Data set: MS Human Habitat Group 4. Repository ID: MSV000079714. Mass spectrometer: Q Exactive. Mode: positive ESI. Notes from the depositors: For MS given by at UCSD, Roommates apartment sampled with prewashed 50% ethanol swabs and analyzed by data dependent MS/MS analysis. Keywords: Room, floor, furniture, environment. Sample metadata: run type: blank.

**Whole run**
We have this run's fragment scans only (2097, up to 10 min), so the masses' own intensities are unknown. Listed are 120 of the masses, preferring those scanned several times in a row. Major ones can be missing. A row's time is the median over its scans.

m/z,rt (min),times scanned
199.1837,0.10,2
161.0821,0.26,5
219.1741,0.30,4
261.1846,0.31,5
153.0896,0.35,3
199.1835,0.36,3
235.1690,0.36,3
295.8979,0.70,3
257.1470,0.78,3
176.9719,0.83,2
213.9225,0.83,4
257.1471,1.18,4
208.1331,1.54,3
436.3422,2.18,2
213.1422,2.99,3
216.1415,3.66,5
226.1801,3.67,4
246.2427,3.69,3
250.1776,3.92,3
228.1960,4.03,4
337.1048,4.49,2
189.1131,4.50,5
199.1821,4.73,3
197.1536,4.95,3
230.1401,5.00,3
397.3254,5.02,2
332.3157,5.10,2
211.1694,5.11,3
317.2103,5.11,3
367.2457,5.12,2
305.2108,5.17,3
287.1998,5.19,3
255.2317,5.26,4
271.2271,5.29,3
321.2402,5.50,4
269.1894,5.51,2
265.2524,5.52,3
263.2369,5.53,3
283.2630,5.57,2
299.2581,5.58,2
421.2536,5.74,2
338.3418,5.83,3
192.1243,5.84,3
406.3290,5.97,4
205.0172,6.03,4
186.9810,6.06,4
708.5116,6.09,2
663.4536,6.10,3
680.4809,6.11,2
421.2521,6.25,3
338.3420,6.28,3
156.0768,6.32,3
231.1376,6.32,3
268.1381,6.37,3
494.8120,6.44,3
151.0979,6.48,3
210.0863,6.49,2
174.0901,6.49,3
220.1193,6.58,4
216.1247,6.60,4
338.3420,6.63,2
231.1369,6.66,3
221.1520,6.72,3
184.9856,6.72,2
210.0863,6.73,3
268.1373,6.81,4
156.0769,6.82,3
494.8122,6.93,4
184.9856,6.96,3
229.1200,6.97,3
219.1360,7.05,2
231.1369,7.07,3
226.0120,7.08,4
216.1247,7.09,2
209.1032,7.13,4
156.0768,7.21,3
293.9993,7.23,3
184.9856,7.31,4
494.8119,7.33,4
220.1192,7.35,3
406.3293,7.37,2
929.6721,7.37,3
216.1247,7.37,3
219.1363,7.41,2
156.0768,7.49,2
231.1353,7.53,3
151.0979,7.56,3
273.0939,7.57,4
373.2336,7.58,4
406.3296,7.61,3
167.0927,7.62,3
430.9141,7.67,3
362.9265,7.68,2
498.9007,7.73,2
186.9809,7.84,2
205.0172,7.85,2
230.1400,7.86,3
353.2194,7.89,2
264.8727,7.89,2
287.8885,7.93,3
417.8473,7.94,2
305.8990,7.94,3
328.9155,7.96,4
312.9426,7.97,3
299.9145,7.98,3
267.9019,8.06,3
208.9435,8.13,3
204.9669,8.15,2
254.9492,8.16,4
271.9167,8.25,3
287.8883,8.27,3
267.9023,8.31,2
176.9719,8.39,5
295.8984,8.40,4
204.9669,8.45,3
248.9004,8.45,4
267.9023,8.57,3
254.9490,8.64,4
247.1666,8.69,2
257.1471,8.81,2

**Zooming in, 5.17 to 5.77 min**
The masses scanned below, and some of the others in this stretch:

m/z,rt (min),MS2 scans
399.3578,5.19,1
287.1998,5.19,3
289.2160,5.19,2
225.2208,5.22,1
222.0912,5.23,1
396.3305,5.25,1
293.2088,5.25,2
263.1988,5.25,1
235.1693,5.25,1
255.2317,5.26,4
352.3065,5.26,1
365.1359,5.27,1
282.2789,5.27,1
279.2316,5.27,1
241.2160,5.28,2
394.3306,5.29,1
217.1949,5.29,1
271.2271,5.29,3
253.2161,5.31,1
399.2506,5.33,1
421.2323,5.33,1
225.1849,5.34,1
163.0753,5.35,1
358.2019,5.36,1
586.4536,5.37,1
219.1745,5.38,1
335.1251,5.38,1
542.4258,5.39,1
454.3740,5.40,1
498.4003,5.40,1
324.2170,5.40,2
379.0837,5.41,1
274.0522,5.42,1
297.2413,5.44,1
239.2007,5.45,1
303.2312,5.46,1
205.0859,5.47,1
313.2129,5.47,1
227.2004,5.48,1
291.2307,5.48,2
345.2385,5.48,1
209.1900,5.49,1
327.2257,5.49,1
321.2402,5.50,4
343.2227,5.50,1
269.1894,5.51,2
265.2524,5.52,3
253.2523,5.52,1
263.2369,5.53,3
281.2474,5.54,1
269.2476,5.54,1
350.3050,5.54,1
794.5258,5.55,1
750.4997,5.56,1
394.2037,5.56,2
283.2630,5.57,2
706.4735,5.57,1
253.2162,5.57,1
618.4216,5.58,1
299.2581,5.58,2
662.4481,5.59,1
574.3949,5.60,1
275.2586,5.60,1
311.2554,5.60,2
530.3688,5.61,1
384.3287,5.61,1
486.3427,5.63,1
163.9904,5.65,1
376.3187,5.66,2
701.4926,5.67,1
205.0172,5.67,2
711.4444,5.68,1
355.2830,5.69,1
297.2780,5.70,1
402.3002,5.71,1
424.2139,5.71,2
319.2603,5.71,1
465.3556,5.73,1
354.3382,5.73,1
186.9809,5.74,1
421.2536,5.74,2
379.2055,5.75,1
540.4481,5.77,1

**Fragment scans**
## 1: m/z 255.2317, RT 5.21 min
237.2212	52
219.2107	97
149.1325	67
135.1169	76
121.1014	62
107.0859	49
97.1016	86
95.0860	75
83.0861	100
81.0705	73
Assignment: Ion formula C16H31O2+; adduct and structure open. Class: Fatty Acyls.
Assigned peaks:
  m/z 81.0705 C6H9+ (C10H22O2 lost)
  m/z 83.0861 C6H11+ (C10H20O2 lost)
  m/z 95.0860 C7H11+ (C9H20O2 lost)
  m/z 97.1016 C7H13+ (C9H18O2 lost)
  m/z 107.0859 C8H11+
  m/z 121.1014 C9H13+
  m/z 135.1169 C10H15+
  m/z 219.2107 C16H27+ (2 H2O lost)
  m/z 237.2212 C16H29O+ (H2O lost)

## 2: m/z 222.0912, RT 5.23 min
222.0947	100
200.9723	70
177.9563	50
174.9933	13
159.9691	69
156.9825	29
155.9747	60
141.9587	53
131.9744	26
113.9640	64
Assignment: Likely iron adduct ion: FeC8H22O3+.

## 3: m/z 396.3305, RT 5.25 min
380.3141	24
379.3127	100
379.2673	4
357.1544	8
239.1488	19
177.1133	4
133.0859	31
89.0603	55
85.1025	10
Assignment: Ion formula C20H46NO6+; adduct and structure open. This scan alone may not settle the call.

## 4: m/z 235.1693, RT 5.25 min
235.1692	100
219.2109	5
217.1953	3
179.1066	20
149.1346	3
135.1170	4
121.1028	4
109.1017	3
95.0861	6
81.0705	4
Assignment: Ion formula C15H23O2+; adduct and structure open.
Assigned peaks:
  m/z 81.0705 C6H9+ (C9H14O2 lost)
  m/z 95.0861 C7H11+ (C8H12O2 lost)
  m/z 109.1017 C8H13+ (C7H10O2 lost)
  m/z 135.1170 C10H15+ (C5H8O2 lost)
  m/z 179.1066 C11H15O2+ (C4H8 lost)
  m/z 235.1692 precursor

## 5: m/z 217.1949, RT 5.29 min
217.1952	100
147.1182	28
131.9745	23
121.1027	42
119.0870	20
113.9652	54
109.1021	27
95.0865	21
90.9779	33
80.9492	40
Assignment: Tentative composition C16H25+.

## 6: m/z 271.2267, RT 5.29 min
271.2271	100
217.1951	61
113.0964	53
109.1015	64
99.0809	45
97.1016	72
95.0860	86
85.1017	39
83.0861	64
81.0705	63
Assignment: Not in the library, but it fragments like 12-Hydroxy lauric acid (O=C(O)CCCCCCCCCCCO) offset by +54.0470 = +C4H6. Ion C16H31O3+, neutral C16H30O3. Treat the relationship as a lead only.
Assigned peaks:
  m/z 81.0705 C6H9+ (C10H22O3 lost)
  m/z 83.0861 C6H11+ (C10H20O3 lost)
  m/z 85.1017 C6H13+ (C10H18O3 lost)
  m/z 95.0860 C7H11+ (C9H20O3 lost)
  m/z 97.1016 C7H13+ (C9H18O3 lost)
  m/z 99.0809 C6H11O+ (C10H20O2 lost)
  m/z 109.1015 C8H13+ (C8H18O3 lost)
  m/z 113.0964 C7H13O+ (C9H18O2 lost)
  m/z 217.1951 C16H25+ (3 H2O lost)
  m/z 271.2271 precursor

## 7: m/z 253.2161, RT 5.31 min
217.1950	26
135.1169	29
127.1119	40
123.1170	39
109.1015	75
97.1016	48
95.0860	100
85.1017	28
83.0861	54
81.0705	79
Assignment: Ion formula C16H29O2+; adduct and structure open. Class: Fatty Acyls.
Assigned peaks:
  m/z 81.0705 C6H9+ (C10H20O2 lost)
  m/z 83.0861 C6H11+ (C10H18O2 lost)
  m/z 85.1017 C6H13+ (C10H16O2 lost)
  m/z 95.0860 C7H11+ (C9H18O2 lost)
  m/z 97.1016 C7H13+ (C9H16O2 lost)
  m/z 109.1015 C8H13+ (C8H16O2 lost)
  m/z 123.1170 C9H15+ (C7H14O2 lost)
  m/z 127.1119 C8H15O+ (C8H14O lost)
  m/z 135.1169 C10H15+ (C6H14O2 lost)
  m/z 217.1950 C16H25+ (2 H2O lost)

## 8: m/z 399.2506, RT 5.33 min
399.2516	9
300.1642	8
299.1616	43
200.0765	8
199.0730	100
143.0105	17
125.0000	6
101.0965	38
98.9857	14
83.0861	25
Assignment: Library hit: Tri(butoxyethyl)phosphate; C18H39O7P; [M+H]+; CCCCOCCOP(=O)(OCCOCCCC)OCCOCCCC.
Assigned peaks:
  m/z 83.0861 C6H11+
  m/z 101.0965 C6H13O+ from *CCOCCCC
  m/z 125.0000 C2H6O4P+
  m/z 143.0105 C2H8O5P+
  m/z 199.0730 C6H16O5P+
  m/z 299.1616 C12H28O6P+ from *OP(=O)(OCCOCCCC)OCCOCCCC
  m/z 399.2516 precursor

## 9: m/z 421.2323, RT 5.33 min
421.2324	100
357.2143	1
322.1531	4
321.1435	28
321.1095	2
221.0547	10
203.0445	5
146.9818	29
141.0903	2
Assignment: Comes out with scan 8, and the two masses fit one molecule, C18H39O7P, as [M+H]+ there and [M+Na]+ here. That would make the ion C18H39NaO7P+.
Possible structures for C18H39O7P [M+Na]+ (probability):
  Tri(butoxyethyl)phosphate, CCCCOCCOP(=O)(OCCOCCCC)OCCOCCCC, p=17%
  other, p=83%
Assigned peaks:
  m/z 146.9818 C2H5NaO4P+
  m/z 203.0445 C6H13NaO4P+
  m/z 221.0547 C6H15NaO5P+
  m/z 321.1095 C11H23NaO7P+ (C7H16 lost)
  m/z 321.1435 C12H27NaO6P+ (C6H12O lost)
  m/z 421.2324 precursor

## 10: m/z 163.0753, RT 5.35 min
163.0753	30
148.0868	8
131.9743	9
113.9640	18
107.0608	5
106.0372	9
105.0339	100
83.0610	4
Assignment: Ion formula C10H11O2+; adduct and structure open.
Possible structures (probability):
  Benzoylacetone, CC(=O)CC(=O)c1ccccc1 as [M+H]+, p=41%
  Allyl benzoate, C=CCOC(=O)c1ccccc1 as [M+H]+, p=6%
  3-hydroxypropyl benzoate, O=C(OCCCO)c1ccccc1 as [M+H-H2O]+, p=3%
  other, p=50%
Assigned peaks:
  m/z 105.0339 C7H5O+ (C3H6O lost)
  m/z 163.0753 precursor

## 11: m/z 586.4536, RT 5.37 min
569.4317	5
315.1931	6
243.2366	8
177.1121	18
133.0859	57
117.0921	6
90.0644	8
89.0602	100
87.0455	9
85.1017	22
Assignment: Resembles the [M+NH4]+ spectrum of Polidocanol (CCCCCCCCCCCCOCCOCCOCCOCCOCCOCCOCCOCCOCCO, m/z 600.4681); the precursor differs by -CH2. Formula C29H60O10, [M+NH4]+. Treat the relationship as a lead only.
Assigned peaks:
  m/z 85.1017 C6H13+
  m/z 89.0602 C4H9O2+
  m/z 117.0921 C6H13O2+
  m/z 133.0859 C6H13O3+
  m/z 177.1121 C8H17O4+

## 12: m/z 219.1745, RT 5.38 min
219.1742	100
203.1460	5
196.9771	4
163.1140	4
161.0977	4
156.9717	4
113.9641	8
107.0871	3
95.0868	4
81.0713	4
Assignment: Ion formula C15H23O+; adduct and structure open.

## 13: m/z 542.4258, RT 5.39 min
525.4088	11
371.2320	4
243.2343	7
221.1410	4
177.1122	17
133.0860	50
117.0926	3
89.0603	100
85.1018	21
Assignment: Ion C27H60NO9+, likely [M+NH4]+ of C27H56O9; structure open. Class: Organooxygen compounds.
Possible structures for C27H56O9 [M+NH4]+ (probability):
  CCCCCCCCCCCOCCOCCOCCOCCOCCOCCOCCOCCO, p=18%
  CCCCCCCCCC(C)OCCOCCOCCOCCOCCOCCOCCOCCO (in silico), p=10%
  CCCCCCCCC(CC)OCCOCCOCCOCCOCCOCCOCCOCCO (in silico), p=4%
  other, p=68%
Assigned peaks:
  m/z 85.1018 C6H13+
  m/z 89.0603 C4H9O2+
  m/z 133.0860 C6H13O3+
  m/z 177.1122 C8H17O4+

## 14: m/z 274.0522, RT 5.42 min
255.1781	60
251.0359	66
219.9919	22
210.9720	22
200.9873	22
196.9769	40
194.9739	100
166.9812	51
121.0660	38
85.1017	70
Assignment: Unknown.

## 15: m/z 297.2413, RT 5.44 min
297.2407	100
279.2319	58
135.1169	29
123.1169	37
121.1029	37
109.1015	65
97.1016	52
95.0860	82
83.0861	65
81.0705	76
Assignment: [M+H]+ of C18H32O3. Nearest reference: FA 18:2;O; the fit is partial. Class: fatty acid.
Assigned peaks:
  m/z 81.0705 C6H9+
  m/z 83.0861 C6H11+
  m/z 95.0860 C7H11+
  m/z 97.1016 C7H13+
  m/z 109.1015 C8H13+ (C10H20O3 lost)
  m/z 123.1169 C9H15+ (C9H18O3 lost)
  m/z 135.1169 C10H15+ (C8H18O3 lost)
  m/z 279.2319 C18H31O2+ (H2O lost)
  m/z 297.2407 precursor

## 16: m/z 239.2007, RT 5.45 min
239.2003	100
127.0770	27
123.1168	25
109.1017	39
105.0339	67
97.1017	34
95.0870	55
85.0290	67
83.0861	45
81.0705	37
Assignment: Ion formula C15H27O2+; adduct and structure open.

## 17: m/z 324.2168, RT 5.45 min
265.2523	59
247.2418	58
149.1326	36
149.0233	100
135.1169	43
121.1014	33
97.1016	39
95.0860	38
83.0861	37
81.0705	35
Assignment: Ion C18H30NO4+, likely [M+NH4]+ of C18H26O4; structure open. Class: Benzene and substituted derivatives.
Assigned peaks:
  m/z 81.0705 C6H9+
  m/z 83.0861 C6H11+
  m/z 95.0860 C7H11+
  m/z 97.1016 C7H13+
  m/z 121.1014 C9H13+
  m/z 135.1169 C10H15+ (C8H15NO4 lost)
  m/z 149.0233 C8H5O3+
  m/z 149.1326 C11H17+ (C7H13NO4 lost)

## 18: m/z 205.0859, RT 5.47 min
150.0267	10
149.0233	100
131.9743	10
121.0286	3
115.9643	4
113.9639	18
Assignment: Tentative composition C12H13O3+. The call may need more than this one scan.
Possible structures for C12H14O4 [M+H-H2O]+ (probability):
  Monobutyl phthalate, CCCCOC(=O)c1ccccc1C(=O)O, p=30%
  other, p=70%
Assigned peaks:
  m/z 149.0233 C8H5O3+ (C4H8 lost)

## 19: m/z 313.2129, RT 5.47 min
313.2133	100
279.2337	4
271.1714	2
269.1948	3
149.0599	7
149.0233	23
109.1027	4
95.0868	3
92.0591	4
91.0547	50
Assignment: Ion formula C19H30NaO2+; adduct and structure open. Another ion of the same compound would help confirm this.
Assigned peaks:
  m/z 91.0547 C7H7+
  m/z 95.0868 C7H11+
  m/z 149.0599 C9H9O2+ (C10H21Na lost)
  m/z 313.2133 precursor

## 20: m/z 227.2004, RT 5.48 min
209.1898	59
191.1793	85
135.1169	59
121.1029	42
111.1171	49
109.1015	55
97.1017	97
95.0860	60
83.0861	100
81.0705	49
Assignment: Ion C14H27O2+, likely [M+H]+ of C14H26O2; structure open.
Possible structures (probability):
  delta-Tetradecalactone, CCCCCCCCCC1CCCC(=O)O1 as [M+H]+, p=22%
  gamma-Tetradecalactone, CCCCCCCCCCC1CCC(=O)O1 as [M+H]+, p=7%
  hydroxytetradecanoate, CCCCCCCCCCCC(O)CC(=O)O as [M+H-H2O]+, p=6%
  other, p=65%
Assigned peaks:
  m/z 81.0705 C6H9+ (C8H18O2 lost)
  m/z 83.0861 C6H11+ (C8H16O2 lost)
  m/z 95.0860 C7H11+ (C7H16O2 lost)
  m/z 97.1017 C7H13+ (C7H14O2 lost)
  m/z 109.1015 C8H13+ (C6H14O2 lost)
  m/z 111.1171 C8H15+ (C6H12O2 lost)
  m/z 191.1793 C14H23+ (2 H2O lost)
  m/z 209.1898 C14H25O+ (H2O lost)

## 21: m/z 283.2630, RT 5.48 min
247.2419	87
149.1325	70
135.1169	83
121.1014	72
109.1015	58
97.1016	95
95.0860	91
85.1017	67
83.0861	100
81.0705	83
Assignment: Ion formula C18H35O2+; adduct and structure open.
Assigned peaks:
  m/z 81.0705 C6H9+
  m/z 83.0861 C6H11+
  m/z 85.1017 C6H13+ (C12H22O2 lost)
  m/z 95.0860 C7H11+ (C11H24O2 lost)
  m/z 97.1016 C7H13+ (C11H22O2 lost)
  m/z 109.1015 C8H13+ (C10H22O2 lost)
  m/z 121.1014 C9H13+
  m/z 135.1169 C10H15+
  m/z 149.1325 C11H17+
  m/z 247.2419 C18H31+ (2 H2O lost)

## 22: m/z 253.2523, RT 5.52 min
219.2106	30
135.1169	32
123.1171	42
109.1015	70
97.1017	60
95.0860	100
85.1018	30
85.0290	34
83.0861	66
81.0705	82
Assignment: Ion formula C17H33O+; adduct and structure open.
Possible structures (probability):
  Methyl hexadecanoate, CCCCCCCCCCCCCCCC(=O)OC as [M+H-H2O]+, p=6%
  FA 17:0, CCCCCCCCCCCCCCCCC(=O)O as [M+H-H2O]+, p=6%
  heptadec-10-en-2-one, CCCCCCC=CCCCCCCCC(C)=O as [M+H]+, p=5%
  4-hydroxyheptadecan-6-one, CCCCCCCCCCCC(=O)CC(O)CCC as [M+H-H2O]+, p=4%
  other, p=79%
Assigned peaks:
  m/z 81.0705 C6H9+ (C11H24O lost)
  m/z 83.0861 C6H11+ (C11H22O lost)
  m/z 85.1018 C6H13+ (C11H20O lost)
  m/z 95.0860 C7H11+ (C10H22O lost)
  m/z 97.1017 C7H13+ (C10H20O lost)
  m/z 109.1015 C8H13+ (C9H20O lost)
  m/z 123.1171 C9H15+ (C8H18O lost)
  m/z 135.1169 C10H15+
  m/z 219.2106 C16H27+

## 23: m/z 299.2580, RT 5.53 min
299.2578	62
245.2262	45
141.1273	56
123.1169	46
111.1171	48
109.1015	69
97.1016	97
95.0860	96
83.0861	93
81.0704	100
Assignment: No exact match. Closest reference: FA 18:2 ([M+H]+ 281.2475), shifted by +18.0106 (+H2O). That gives C18H35O3+. Suggests water added: a hydrated form, or a less dehydrated ion of the same compound. Treat the relationship as a lead only.
Assigned peaks:
  m/z 81.0704 C6H9+
  m/z 83.0861 C6H11+
  m/z 95.0860 C7H11+
  m/z 97.1016 C7H13+
  m/z 109.1015 C8H13+ (C10H22O3 lost)
  m/z 111.1171 C8H15+ (C10H20O3 lost)
  m/z 123.1169 C9H15+ (C9H20O3 lost)
  m/z 141.1273 C9H17O+ (C9H18O2 lost)
  m/z 245.2262 C18H29+ (3 H2O lost)
  m/z 299.2578 precursor

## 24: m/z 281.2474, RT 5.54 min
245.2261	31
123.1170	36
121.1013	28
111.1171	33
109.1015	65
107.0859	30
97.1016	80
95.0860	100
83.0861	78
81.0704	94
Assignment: Ion formula C18H33O2+; adduct and structure open.
Assigned peaks:
  m/z 81.0704 C6H9+
  m/z 83.0861 C6H11+ (C12H22O2 lost)
  m/z 95.0860 C7H11+ (C11H22O2 lost)
  m/z 97.1016 C7H13+ (C11H20O2 lost)
  m/z 107.0859 C8H11+ (C10H22O2 lost)
  m/z 109.1015 C8H13+ (C10H20O2 lost)
  m/z 111.1171 C8H15+ (C10H18O2 lost)
  m/z 121.1013 C9H13+ (C9H20O2 lost)
  m/z 123.1170 C9H15+ (C9H18O2 lost)
  m/z 245.2261 C18H29+ (2 H2O lost)

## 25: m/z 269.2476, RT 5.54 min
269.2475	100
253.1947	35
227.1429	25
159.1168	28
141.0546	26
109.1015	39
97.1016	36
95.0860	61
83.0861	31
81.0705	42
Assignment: Ion formula C17H33O2+; adduct and structure open.
Assigned peaks:
  m/z 81.0705 C6H9+ (C11H24O2 lost)
  m/z 83.0861 C6H11+ (C11H22O2 lost)
  m/z 95.0860 C7H11+ (C10H22O2 lost)
  m/z 97.1016 C7H13+ (C10H20O2 lost)
  m/z 109.1015 C8H13+ (C9H20O2 lost)
  m/z 269.2475 precursor

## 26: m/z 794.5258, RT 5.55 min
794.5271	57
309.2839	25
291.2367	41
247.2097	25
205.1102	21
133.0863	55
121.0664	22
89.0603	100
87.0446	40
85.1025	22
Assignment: Low-mass fragments fit 133.0863 C6H13O3+, 89.0603 C4H9O2+, 87.0446 C4H7O2+. Often a marker: 133.0863 (polyethylene glycol unit), 89.0603 (polyethylene glycol unit); isomers are possible.

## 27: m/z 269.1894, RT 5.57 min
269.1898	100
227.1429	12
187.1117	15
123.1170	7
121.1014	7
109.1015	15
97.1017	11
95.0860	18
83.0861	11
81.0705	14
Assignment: Tentative composition C19H25O+.
Assigned peaks:
  m/z 81.0705 C6H9+ (C13H16O lost)
  m/z 83.0861 C6H11+ (C13H14O lost)
  m/z 95.0860 C7H11+ (C12H14O lost)
  m/z 97.1017 C7H13+ (C12H12O lost)
  m/z 109.1015 C8H13+ (C11H12O lost)
  m/z 121.1014 C9H13+ (C10H12O lost)
  m/z 123.1170 C9H15+ (C10H10O lost)
  m/z 187.1117 C13H15O+ (C6H10 lost)
  m/z 227.1429 C16H19O+ (C3H6 lost)
  m/z 269.1898 precursor

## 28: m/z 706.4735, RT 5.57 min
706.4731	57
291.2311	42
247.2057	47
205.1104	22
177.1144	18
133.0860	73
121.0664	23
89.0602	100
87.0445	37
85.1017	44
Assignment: Ion formula C36H68NO12+; adduct and structure open.
Assigned peaks:
  m/z 85.1017 C6H13+
  m/z 87.0445 C4H7O2+
  m/z 89.0602 C4H9O2+
  m/z 133.0860 C6H13O3+
  m/z 177.1144 C11H15NO+•
  m/z 205.1104 C12H15NO2+•
  m/z 247.2057 C17H27O+
  m/z 706.4731 precursor

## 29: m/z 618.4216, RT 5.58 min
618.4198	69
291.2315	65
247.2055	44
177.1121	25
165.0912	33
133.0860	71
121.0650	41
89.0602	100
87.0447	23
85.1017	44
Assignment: Ion C32H60NO10+, likely [M+NH4]+ of C32H56O10; structure open.
Assigned peaks:
  m/z 85.1017 C6H13+
  m/z 87.0447 C4H7O2+
  m/z 89.0602 C4H9O2+
  m/z 121.0650 C8H9O+
  m/z 133.0860 C6H13O3+
  m/z 165.0912 C10H13O2+
  m/z 177.1121 C8H17O4+
  m/z 247.2055 C17H27O+
  m/z 291.2315 C19H31O2+
  m/z 618.4198 precursor

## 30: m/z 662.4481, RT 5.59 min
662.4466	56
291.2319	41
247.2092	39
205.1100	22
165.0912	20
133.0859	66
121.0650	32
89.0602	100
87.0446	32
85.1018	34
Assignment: Ion formula C34H64NO11+; adduct and structure open.
Assigned peaks:
  m/z 85.1018 C6H13+
  m/z 87.0446 C4H7O2+
  m/z 89.0602 C4H9O2+
  m/z 121.0650 C8H9O+
  m/z 133.0859 C6H13O3+
  m/z 165.0912 C10H13O2+
  m/z 205.1100 C12H15NO2+•
  m/z 291.2319 C19H31O2+
  m/z 662.4466 precursor

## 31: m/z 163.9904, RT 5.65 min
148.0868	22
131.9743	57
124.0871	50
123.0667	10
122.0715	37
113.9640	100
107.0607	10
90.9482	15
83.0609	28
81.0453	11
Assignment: Not annotated.

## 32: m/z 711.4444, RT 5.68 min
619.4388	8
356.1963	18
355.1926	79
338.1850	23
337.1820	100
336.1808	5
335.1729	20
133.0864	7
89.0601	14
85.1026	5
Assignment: Low-mass fragments fit 133.0864 C6H13O3+, 89.0601 C4H9O2+.

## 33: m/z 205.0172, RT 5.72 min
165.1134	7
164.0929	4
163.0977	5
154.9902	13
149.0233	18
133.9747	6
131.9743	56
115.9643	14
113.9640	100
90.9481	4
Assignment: Likely iron adduct ion: FeC7H9N4+.

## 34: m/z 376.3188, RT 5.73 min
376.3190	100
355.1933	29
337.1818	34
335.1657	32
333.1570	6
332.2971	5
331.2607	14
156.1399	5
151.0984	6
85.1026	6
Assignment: Ion formula C22H43NNaO2+; adduct and structure open. Another ion of the same compound would help confirm this.

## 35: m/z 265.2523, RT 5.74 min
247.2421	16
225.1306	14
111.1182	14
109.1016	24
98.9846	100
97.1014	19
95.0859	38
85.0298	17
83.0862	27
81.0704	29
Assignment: Neutral losses: H2O to 247.2421. Low-mass fragments fit 109.1016 C8H13+, 97.1014 C7H13+, 95.0859 C7H11+, 83.0862 C6H11+, 81.0704 C6H9+.

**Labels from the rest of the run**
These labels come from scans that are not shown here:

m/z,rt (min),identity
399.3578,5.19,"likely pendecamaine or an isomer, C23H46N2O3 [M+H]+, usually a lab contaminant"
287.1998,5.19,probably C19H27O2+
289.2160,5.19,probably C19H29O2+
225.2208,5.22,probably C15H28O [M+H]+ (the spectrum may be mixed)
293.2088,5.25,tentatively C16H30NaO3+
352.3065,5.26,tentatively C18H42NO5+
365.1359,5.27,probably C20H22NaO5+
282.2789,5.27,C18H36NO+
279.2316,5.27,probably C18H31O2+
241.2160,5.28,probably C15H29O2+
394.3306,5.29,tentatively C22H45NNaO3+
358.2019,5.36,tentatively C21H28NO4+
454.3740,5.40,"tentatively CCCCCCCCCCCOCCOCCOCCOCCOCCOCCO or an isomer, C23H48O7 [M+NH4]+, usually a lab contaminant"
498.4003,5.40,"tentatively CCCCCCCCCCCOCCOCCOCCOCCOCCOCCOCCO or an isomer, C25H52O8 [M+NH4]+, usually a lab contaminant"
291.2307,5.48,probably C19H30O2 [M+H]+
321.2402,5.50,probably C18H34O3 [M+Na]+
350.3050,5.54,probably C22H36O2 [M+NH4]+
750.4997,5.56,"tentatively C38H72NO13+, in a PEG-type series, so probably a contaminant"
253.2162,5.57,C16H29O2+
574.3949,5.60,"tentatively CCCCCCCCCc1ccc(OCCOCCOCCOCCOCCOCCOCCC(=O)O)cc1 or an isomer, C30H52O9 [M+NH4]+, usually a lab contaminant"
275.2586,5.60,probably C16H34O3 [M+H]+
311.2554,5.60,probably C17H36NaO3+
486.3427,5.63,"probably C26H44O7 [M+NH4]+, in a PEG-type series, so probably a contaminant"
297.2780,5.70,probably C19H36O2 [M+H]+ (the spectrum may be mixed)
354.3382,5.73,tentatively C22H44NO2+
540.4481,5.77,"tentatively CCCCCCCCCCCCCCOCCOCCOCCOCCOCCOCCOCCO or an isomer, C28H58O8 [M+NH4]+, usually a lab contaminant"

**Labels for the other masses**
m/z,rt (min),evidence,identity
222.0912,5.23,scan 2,probably an iron adduct ion
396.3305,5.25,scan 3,probably C20H46NO6+
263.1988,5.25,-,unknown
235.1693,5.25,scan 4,C15H23O2+
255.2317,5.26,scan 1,C16H31O2+
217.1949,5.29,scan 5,tentatively C16H25+
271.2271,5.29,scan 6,C16H31O3+
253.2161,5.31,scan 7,C16H29O2+
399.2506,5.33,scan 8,"putatively Tri(butoxyethyl)phosphate, C18H39O7P [M+H]+, usually a lab contaminant"
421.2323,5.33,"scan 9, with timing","probably [M+Na]+ of the molecule that gives 399.2506 (putatively Tri(butoxyethyl)phosphate), usually a lab contaminant"
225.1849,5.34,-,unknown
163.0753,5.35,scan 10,C10H11O2+
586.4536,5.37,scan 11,probably C29H60O10 [M+NH4]+
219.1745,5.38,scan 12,probably C15H23O+
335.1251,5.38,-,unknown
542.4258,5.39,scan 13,probably C27H56O9 [M+NH4]+
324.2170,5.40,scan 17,probably C18H26O4 [M+NH4]+
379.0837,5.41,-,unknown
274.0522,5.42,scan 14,unknown
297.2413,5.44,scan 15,"tentatively FA 18:2;O or an isomer, C18H32O3 [M+H]+"
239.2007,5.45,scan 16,probably C15H27O2+
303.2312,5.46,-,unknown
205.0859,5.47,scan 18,tentatively C12H13O3+
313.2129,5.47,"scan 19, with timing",probably [M+Na]+ of the molecule that gives 291.2307 (C19H30O2)
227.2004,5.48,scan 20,probably C14H26O2 [M+H]+
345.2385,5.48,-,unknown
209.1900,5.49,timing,probably [M+H-H2O]+ of the molecule that gives 227.2004 (C14H26O2)
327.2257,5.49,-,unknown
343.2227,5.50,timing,probably [M+2Na-H]+ of the molecule that gives 321.2402 (C18H34O3)
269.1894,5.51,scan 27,tentatively C19H25O+
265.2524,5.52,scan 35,unknown
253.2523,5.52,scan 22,C17H33O+
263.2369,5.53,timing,probably [M+H-2H2O]+ of the molecule that gives 321.2402 (C18H34O3)
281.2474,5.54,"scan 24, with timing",probably [M+H-H2O]+ of the molecule that gives 321.2402 (C18H34O3)
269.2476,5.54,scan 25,C17H33O2+
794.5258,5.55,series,"likely a PEG-type polymer or detergent, one of a series 44.026 Da apart in neutral mass"
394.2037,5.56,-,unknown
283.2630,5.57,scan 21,C18H35O2+
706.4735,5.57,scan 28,"C36H68NO12+, in a PEG-type series, so probably a contaminant"
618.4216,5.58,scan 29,"probably C32H56O10 [M+NH4]+, in a PEG-type series, so probably a contaminant"
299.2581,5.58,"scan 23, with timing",probably [M+H]+ of the molecule that gives 321.2402 (C18H34O3)
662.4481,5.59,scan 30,"C34H64NO11+, in a PEG-type series, so probably a contaminant"
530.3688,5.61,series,"likely a PEG-type polymer or detergent, one of a series 44.026 Da apart in neutral mass"
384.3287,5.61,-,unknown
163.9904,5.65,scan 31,unknown
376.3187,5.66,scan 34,probably C22H43NNaO2+
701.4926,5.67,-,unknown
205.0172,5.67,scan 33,probably an iron adduct ion
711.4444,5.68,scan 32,unknown
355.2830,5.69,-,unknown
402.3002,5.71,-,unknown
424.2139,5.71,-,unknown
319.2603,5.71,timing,probably [M+Na]+ of the molecule that gives 297.2780 (C19H36O2)
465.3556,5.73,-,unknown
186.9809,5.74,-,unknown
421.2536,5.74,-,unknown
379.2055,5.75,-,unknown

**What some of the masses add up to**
- At 5.33 min, 2 masses probably come from one molecule, putatively Tri(butoxyethyl)phosphate (C18H39O7P), usually a lab contaminant: 399.2506 [M+H]+ and 421.2323 [M+Na]+.
- At 5.48 min, 2 masses probably come from one molecule, C14H26O2: 227.2004 [M+H]+ and 209.1900 [M+H-H2O]+.
- At 5.48 min, 2 masses probably come from one molecule, C19H30O2: 291.2307 [M+H]+ and 313.2129 [M+Na]+.
- At 5.50 min, 5 masses probably come from one molecule, C18H34O3: 321.2402 [M+Na]+, 299.2581 [M+H]+, 281.2474 [M+H-H2O]+, 263.2369 [M+H-2H2O]+ and 343.2227 [M+2Na-H]+.
- At 5.70 min, 2 masses probably come from one molecule, C19H36O2: 297.2780 [M+H]+ and 319.2603 [M+Na]+.